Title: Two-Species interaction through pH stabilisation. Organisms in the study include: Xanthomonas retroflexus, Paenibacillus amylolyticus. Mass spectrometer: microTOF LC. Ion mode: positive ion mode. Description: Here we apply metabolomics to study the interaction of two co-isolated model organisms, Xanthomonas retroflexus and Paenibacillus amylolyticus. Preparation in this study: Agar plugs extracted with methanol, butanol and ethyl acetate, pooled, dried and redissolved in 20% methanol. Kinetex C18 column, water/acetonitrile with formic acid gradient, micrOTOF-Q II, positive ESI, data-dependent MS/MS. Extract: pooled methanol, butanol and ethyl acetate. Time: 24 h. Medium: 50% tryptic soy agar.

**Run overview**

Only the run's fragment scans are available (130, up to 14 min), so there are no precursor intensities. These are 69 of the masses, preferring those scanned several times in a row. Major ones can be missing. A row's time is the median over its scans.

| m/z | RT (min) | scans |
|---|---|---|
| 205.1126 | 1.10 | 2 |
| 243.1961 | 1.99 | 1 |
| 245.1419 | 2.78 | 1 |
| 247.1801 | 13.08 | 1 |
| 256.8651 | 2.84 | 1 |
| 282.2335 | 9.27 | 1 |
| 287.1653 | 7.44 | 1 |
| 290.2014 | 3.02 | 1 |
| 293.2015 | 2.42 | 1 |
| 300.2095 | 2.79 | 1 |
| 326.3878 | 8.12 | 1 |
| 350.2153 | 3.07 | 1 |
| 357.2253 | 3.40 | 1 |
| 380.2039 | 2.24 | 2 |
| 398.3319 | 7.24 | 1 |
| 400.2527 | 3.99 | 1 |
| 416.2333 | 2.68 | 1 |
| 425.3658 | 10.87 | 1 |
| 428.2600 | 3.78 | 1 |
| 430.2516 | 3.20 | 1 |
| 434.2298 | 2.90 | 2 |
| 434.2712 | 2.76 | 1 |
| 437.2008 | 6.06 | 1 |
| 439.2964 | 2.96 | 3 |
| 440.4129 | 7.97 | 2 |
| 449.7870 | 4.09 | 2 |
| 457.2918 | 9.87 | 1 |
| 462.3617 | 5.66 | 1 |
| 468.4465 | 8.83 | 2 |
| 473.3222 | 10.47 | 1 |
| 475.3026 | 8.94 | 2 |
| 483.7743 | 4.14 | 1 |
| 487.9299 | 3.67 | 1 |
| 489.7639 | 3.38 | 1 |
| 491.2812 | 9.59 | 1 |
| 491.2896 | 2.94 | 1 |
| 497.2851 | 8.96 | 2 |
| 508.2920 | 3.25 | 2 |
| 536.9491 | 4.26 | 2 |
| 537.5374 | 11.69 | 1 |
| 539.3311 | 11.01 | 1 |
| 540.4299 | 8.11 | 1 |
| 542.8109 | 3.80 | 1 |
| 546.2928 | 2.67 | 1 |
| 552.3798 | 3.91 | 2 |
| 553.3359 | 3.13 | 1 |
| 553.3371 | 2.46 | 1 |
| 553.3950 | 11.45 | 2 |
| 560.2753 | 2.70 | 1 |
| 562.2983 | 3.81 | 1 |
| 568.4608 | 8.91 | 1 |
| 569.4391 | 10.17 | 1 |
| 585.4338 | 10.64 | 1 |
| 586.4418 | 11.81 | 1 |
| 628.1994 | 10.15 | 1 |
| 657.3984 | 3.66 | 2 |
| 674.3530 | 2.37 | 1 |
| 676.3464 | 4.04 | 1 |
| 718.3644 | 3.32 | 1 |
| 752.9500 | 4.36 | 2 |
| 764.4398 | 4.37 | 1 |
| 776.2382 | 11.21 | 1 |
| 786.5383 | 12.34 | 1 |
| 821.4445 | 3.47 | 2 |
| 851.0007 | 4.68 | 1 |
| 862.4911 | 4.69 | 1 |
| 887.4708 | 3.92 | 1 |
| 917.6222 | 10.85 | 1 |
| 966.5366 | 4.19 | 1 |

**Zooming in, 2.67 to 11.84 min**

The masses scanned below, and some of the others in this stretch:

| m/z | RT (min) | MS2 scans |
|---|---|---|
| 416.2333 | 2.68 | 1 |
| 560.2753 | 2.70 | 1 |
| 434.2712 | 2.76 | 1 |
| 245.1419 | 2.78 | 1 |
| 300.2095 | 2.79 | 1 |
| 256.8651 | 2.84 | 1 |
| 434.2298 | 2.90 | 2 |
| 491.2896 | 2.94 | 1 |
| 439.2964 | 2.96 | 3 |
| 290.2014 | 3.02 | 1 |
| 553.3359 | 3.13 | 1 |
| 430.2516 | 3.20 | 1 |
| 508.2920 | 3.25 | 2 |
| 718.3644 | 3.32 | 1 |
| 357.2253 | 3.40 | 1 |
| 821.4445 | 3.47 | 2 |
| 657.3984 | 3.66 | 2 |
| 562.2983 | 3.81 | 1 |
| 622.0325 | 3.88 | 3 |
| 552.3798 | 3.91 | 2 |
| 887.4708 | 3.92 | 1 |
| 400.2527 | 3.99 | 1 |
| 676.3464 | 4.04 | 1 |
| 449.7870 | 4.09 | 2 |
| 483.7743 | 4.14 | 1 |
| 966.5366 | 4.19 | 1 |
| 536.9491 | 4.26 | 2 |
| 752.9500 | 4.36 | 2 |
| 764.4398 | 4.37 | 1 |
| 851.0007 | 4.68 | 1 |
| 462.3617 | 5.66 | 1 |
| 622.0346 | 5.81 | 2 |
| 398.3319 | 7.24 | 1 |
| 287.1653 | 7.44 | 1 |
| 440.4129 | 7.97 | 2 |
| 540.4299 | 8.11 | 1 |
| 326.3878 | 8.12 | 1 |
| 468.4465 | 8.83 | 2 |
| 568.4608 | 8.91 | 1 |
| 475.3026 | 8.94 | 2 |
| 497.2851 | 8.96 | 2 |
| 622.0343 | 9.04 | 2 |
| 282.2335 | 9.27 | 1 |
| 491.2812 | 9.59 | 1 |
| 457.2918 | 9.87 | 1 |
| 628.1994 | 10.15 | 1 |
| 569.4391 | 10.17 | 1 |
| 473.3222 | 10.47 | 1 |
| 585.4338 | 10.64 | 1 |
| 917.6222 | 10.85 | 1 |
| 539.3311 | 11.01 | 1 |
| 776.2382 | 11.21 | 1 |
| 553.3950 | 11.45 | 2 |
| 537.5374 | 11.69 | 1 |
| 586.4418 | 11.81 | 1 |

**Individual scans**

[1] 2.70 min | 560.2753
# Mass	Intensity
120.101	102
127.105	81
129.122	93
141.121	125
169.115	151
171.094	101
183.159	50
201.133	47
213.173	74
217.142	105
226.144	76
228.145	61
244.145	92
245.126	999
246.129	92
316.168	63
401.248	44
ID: Tentative composition C27H38N5O8+. This scan alone may not settle the call. Confidence 0.63.
Assigned peaks:
401.248 = C23H33N2O4+
245.126 = C9H17N4O4+
228.145 = C9H18N5O2+
213.173 = C10H21N4O+
183.159 = C9H19N4+
171.094 = C11H11N2+
Candidates for C27H37N5O8 [M+H]+, with the chance of each:
CC(N)C(=O)N1CCCC1C(=O)NC(Cc1ccccc1)C(=O)N1CCCC1C(=O)NC(CCC(=O)O)C(=O)O 41%
none of these 59%

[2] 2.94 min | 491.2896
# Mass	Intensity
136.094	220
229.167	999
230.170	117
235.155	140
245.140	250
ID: Ion formula C25H39N4O6+; adduct and structure open. This scan alone may not settle the call. Confidence 0.93.
Assigned peaks:
229.167 = C10H21N4O2+

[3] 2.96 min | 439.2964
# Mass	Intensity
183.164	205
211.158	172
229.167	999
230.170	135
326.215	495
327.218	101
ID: Tentative composition C22H39N4O5+. This scan alone may not settle the call. Confidence 0.64.
Assigned peaks:
326.215 = C21H28NO2+
229.167 = C10H21N4O2+
Candidates for C22H38N4O5 [M+H]+, with the chance of each:
CC(C)CC(N)C(=O)N1CCCC1C(=O)N1CCCC1C(=O)NC(CC(C)C)C(=O)O 7%
CCC(C)C(N)C(=O)N1CCCC1C(=O)N1CCCC1C(=O)NC(CC(C)C)C(=O)O (in silico) 3%
CCC(C)C(N)C(=O)N1CCCC1C(=O)N1CCCC1C(=O)NC(C(=O)O)C(C)CC (in silico) 3%
none of these 87%

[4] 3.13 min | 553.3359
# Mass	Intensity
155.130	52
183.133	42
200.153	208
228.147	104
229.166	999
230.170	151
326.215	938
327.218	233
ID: C26H45N6O7+; most likely C26H44N6O7 as [M+H]+. No structure assigned. This scan alone may not settle the call. Confidence 0.74.
Assigned peaks:
326.215 = C21H28NO2+
229.166 = C10H21N4O2+
228.147 = C9H18N5O2+
200.153 = C8H18N5O+
155.130 = C7H15N4+
Candidates for C26H44N6O7 [M+H]+, with the chance of each:
CCC(C)C(NC(=O)C(N)CC(N)=O)C(=O)N1CCCC1C(=O)N1CCCC1C(=O)NC(CC(C)C)C(=O)O 6%
CC(C)CC(NC(=O)C1CCCN1C(=O)C1CCCN1C(=O)C(NC(=O)C(N)CCC(N)=O)C(C)C)C(=O)O (in silico) 5%
CCC(C)C(NC(=O)C1CCCN1C(=O)C1CCCN1C(=O)C(NC(=O)C(N)CC(N)=O)C(C)CC)C(=O)O (in silico) 3%
none of these 86%

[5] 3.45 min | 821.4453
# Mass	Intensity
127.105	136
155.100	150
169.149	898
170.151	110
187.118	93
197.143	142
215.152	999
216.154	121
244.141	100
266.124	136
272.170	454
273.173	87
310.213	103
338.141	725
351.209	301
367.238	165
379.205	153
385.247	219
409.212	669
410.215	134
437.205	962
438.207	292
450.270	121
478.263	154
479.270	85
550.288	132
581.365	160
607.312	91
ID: C38H61N8O12+; most likely C38H60N8O12 as [M+H]+. No structure assigned. This scan alone may not settle the call. Confidence 0.84.
Assigned peaks:
215.152 = C9H19N4O2+
Candidates for C38H60N8O12 [M+H]+, with the chance of each:
CC(C)CC(NC(=O)C(NC(=O)C1CCCN1C(=O)C(CCC(=O)O)NC(=O)C1CCC(=O)N1)C(C)C)C(=O)NCC(=O)N1CCCC1C(=O)NC(C(=O)O)C(C)C (in silico) 16%
none of these 84%

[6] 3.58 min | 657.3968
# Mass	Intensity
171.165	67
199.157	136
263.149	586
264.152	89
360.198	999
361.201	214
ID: Likely CC(C)C(N)C(=O)NC(C(=O)NC(C(=O)N1CCCC1C(=O)N1CCCC1C(=O)NC(Cc1ccccc1)C(=O)O)C(C)C)C(C)C or a close isomer (C34H52N6O7, [M+H]+). Confidence 0.76.
Assigned peaks:
360.198 = C24H26NO2+
199.157 = C9H19N4O+

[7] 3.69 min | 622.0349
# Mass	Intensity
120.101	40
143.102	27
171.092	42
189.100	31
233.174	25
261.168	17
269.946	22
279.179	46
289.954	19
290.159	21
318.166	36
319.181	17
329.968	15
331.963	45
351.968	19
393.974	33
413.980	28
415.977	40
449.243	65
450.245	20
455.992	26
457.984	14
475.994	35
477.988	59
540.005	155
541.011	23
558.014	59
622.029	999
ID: Likely inorganic or metal-containing ion. This scan alone may not settle the call. Confidence 0.72.

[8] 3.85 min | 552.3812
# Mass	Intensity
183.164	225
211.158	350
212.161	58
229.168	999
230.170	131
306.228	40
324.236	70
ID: Tentative composition C28H50N5O6+. This scan alone may not settle the call. Confidence 0.73.
Assigned peaks:
229.168 = C10H21N4O2+
211.158 = C10H19N4O+
Candidates for C28H49N5O6 [M+H]+, with the chance of each:
CCC(C)C(N)C(=O)N1CCCC1C(=O)NC(C(=O)N1CCCC1C(=O)NC(C(=O)O)C(C)CC)C(C)CC (in silico) 10%
CC(C)CC(N)C(=O)N1CCCC1C(=O)NC(CC(C)C)C(=O)N1CCCC1C(=O)NC(CC(C)C)C(=O)O 3%
none of these 87%

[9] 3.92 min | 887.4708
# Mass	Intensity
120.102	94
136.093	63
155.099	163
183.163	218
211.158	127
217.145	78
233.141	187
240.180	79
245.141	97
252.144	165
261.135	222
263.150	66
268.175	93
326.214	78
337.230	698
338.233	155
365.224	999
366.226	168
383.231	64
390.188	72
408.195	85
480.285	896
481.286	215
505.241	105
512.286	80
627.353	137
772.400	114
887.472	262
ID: C46H63N8O10+; most likely C46H62N8O10 as [M+H]+. No structure assigned. This scan alone may not settle the call. Confidence 0.71.
Assigned peaks:
887.472 = C46H63N8O10+ (precursor)
211.158 = C10H19N4O+
120.102 = C5H14NO2+
Candidates for C46H62N8O10 [M+H]+, with the chance of each:
CCC(C)C(NC(=O)C1CCCN1C(=O)CNC(=O)C1CCCN1C(=O)C(Cc1ccccc1)NC(=O)C1CCCN1C(=O)C(N)Cc1ccc(O)cc1)C(=O)N1CCCC1C(=O)O 29%
none of these 71%

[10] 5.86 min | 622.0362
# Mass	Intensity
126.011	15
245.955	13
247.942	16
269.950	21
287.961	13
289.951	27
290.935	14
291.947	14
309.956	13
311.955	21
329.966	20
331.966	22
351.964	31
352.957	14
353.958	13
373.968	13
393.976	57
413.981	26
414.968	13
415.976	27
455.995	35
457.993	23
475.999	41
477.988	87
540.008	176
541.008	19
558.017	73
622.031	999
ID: Likely inorganic or metal-containing ion. Confidence 0.80.

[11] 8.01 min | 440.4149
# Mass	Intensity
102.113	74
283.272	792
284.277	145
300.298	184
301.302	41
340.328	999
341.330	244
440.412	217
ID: Tentative composition C27H54NO3+. This scan alone may not settle the call. Much of the strong signal is not assigned to this ion.

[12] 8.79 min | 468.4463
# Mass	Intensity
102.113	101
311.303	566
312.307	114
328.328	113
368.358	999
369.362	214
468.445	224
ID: Tentative composition C29H58NO3+. This scan alone may not settle the call.

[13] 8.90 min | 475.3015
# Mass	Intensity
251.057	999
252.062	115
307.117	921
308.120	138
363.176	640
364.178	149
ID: Tentative composition C28H44O4P+. This scan alone may not settle the call. Much of the strong signal is not assigned to this ion.

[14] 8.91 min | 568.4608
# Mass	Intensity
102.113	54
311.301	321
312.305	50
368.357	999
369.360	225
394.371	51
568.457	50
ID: C33H62NO6+; most likely C33H61NO6 as [M+H]+. No structure assigned. Confidence 0.87.
Assigned peaks:
568.457 = C33H62NO6+ (precursor)
394.371 = C25H48NO2+
368.357 = C23H46NO2+
Candidates for C33H61NO6 [M+H]+, with the chance of each:
CCCCCCCCCCCCCCCCCC(=O)OCCN1C(C)(C)CC(OC(=O)CCC(=O)O)CC1(C)C (in silico) 22%
none of these 78%

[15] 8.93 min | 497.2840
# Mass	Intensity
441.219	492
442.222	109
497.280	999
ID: C28H43NaO4P+; most likely C28H43O4P as [M+Na]+. No structure assigned. Another ion of the same compound would help confirm this. Confidence 0.73.
Assigned peaks:
497.280 = C28H43NaO4P+ (precursor)
441.219 = C24H35NaO4P+

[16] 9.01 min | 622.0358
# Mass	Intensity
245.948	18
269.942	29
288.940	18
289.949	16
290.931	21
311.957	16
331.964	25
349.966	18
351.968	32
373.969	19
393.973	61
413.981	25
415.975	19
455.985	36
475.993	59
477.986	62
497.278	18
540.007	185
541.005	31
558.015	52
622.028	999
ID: Likely inorganic or metal-containing ion. This scan alone may not settle the call. Confidence 0.78.

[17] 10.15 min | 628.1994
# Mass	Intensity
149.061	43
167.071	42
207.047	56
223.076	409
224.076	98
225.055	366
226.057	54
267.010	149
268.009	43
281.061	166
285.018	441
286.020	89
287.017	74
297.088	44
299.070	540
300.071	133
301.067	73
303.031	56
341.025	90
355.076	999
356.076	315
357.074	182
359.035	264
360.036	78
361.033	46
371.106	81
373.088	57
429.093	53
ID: Likely siloxane background ion. This scan alone may not settle the call. Confidence 0.93.

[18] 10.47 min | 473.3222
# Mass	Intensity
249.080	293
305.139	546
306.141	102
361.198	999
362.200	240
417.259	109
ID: Tentative composition C29H46O3P+. This scan alone may not settle the call.

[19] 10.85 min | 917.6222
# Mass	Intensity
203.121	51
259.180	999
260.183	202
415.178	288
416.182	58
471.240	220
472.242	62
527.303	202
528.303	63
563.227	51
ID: Tentative composition C56H85O10+. This scan alone may not settle the call. Much of the strong signal is not assigned to this ion.

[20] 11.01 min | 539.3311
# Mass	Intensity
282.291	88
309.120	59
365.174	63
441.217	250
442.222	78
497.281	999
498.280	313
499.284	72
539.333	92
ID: C31H49NaO4P+; most likely C31H49O4P as [M+Na]+. No structure assigned. Another ion of the same compound would help confirm this. Confidence 0.72.
Assigned peaks:
539.333 = C31H49NaO4P+ (precursor)
497.281 = C28H43NaO4P+
441.217 = C24H35NaO4P+

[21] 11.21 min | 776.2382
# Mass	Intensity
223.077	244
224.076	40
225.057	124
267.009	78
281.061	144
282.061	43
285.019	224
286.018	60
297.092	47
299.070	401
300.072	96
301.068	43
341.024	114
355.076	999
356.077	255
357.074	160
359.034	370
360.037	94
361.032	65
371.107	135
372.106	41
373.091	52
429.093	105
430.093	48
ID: Likely siloxane background ion. This scan alone may not settle the call. Confidence 0.93.

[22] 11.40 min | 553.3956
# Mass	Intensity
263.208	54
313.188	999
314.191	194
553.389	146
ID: Tentative composition C30H58NaO5S+. This scan alone may not settle the call. Confidence 0.65.
Assigned peaks:
553.389 = C30H58NaO5S+ (precursor)
313.188 = C17H29O3S+
263.208 = C14H31O2S+
Candidates for C30H58O5S [M+Na]+, with the chance of each:
Didodecyl 3,3'-sulphinylbispropionate, CCCCCCCCCCCCOC(=O)CC[S+]([O-])CCC(=O)OCCCCCCCCCCCC 20%
none of these 80%

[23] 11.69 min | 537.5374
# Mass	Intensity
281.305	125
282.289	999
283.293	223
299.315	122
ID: Tentative composition C34H69N2O2+. This scan alone may not settle the call.

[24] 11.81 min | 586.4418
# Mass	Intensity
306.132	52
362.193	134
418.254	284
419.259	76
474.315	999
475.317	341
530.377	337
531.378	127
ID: C36H61NO3P+; most likely C36H60NO3P as [M+H]+. No structure assigned. Confidence 0.83.
Assigned peaks:
530.377 = C32H53NO3P+
474.315 = C28H45NO3P+
418.254 = C24H37NO3P+
362.193 = C20H29NO3P+
Candidates for C36H60NO3P [M+H]+, with the chance of each:
CCCCN(CCCC)P(=O)(Oc1ccc(C(C)(C)C)cc1C(C)(C)C)Oc1ccc(C(C)(C)C)cc1C(C)(C)C (in silico) 11%
CC(C)(C)c1cc(C(C)(C)C)c(OP(N)(=O)Oc2c(C(C)(C)C)cc(C(C)(C)C)cc2C(C)(C)C)c(C(C)(C)C)c1 (in silico) 3%
none of these 86%

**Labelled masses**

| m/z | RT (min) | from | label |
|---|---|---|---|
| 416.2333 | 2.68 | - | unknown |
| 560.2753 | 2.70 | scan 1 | tentatively C27H38N5O8+ |
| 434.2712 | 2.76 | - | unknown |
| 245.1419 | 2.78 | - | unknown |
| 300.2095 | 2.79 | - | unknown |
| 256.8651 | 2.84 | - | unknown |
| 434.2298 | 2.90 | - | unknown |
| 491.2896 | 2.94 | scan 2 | probably C25H39N4O6+ |
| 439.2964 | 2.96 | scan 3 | tentatively C22H39N4O5+ |
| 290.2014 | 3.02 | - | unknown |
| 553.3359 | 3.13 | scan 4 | probably C26H44N6O7 [M+H]+ |
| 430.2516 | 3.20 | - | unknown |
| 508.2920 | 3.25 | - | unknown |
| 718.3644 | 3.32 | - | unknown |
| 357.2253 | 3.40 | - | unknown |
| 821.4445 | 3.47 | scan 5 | probably C38H60N8O12 [M+H]+ |
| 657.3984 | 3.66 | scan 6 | likely CC(C)C(N)C(=O)NC(C(=O)NC(C(=O)N1CCCC1C(=O)N1CCCC1C(=O)NC(Cc1ccccc1)C(=O)O)C(C)C)C(C)C or an isomer, C34H52N6O7 [M+H]+ |
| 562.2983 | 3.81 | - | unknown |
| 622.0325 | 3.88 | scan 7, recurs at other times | probably an inorganic or metal-containing ion (perhaps background, or a peak's tail) |
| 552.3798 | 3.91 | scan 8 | tentatively C28H50N5O6+ |
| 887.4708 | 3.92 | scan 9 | probably C46H62N8O10 [M+H]+ |
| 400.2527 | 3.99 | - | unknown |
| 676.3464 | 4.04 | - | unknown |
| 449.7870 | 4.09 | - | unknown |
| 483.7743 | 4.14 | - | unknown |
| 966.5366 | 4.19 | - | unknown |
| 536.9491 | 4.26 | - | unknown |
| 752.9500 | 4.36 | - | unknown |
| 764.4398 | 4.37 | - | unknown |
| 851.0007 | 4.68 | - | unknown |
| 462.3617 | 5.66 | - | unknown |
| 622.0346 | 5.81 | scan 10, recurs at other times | probably an inorganic or metal-containing ion (perhaps background, or a peak's tail) |
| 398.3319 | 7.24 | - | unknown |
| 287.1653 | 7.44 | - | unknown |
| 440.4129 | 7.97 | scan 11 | tentatively C27H54NO3+ (the spectrum may be mixed) |
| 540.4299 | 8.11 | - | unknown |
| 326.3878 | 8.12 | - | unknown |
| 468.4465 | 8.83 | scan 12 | tentatively C29H58NO3+ |
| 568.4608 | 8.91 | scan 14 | probably C33H61NO6 [M+H]+ |
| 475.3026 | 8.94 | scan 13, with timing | probably [M+H]+ of the molecule that gives 497.2851 (C28H43O4P) |
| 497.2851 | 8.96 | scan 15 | probably C28H43O4P [M+Na]+ |
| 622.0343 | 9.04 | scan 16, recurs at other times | probably an inorganic or metal-containing ion (perhaps background, or a peak's tail) |
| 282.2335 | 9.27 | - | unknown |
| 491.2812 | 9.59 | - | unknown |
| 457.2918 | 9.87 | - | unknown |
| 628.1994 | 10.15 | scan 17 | probably a siloxane background ion |
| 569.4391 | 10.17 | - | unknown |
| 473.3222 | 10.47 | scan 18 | tentatively C29H46O3P+ |
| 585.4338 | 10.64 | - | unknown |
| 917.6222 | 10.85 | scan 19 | tentatively C56H85O10+ (the spectrum may be mixed) |
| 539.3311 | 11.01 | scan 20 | probably C31H49O4P [M+Na]+ |
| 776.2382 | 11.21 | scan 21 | probably a siloxane background ion |
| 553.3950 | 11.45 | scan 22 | tentatively C30H58NaO5S+ |
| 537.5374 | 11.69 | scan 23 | tentatively C34H69N2O2+ |
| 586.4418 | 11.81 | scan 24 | probably C36H60NO3P [M+H]+ |

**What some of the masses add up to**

- At 8.96 min, 2 masses probably come from one molecule, C28H43O4P: 497.2851 [M+Na]+ and 475.3026 [M+H]+.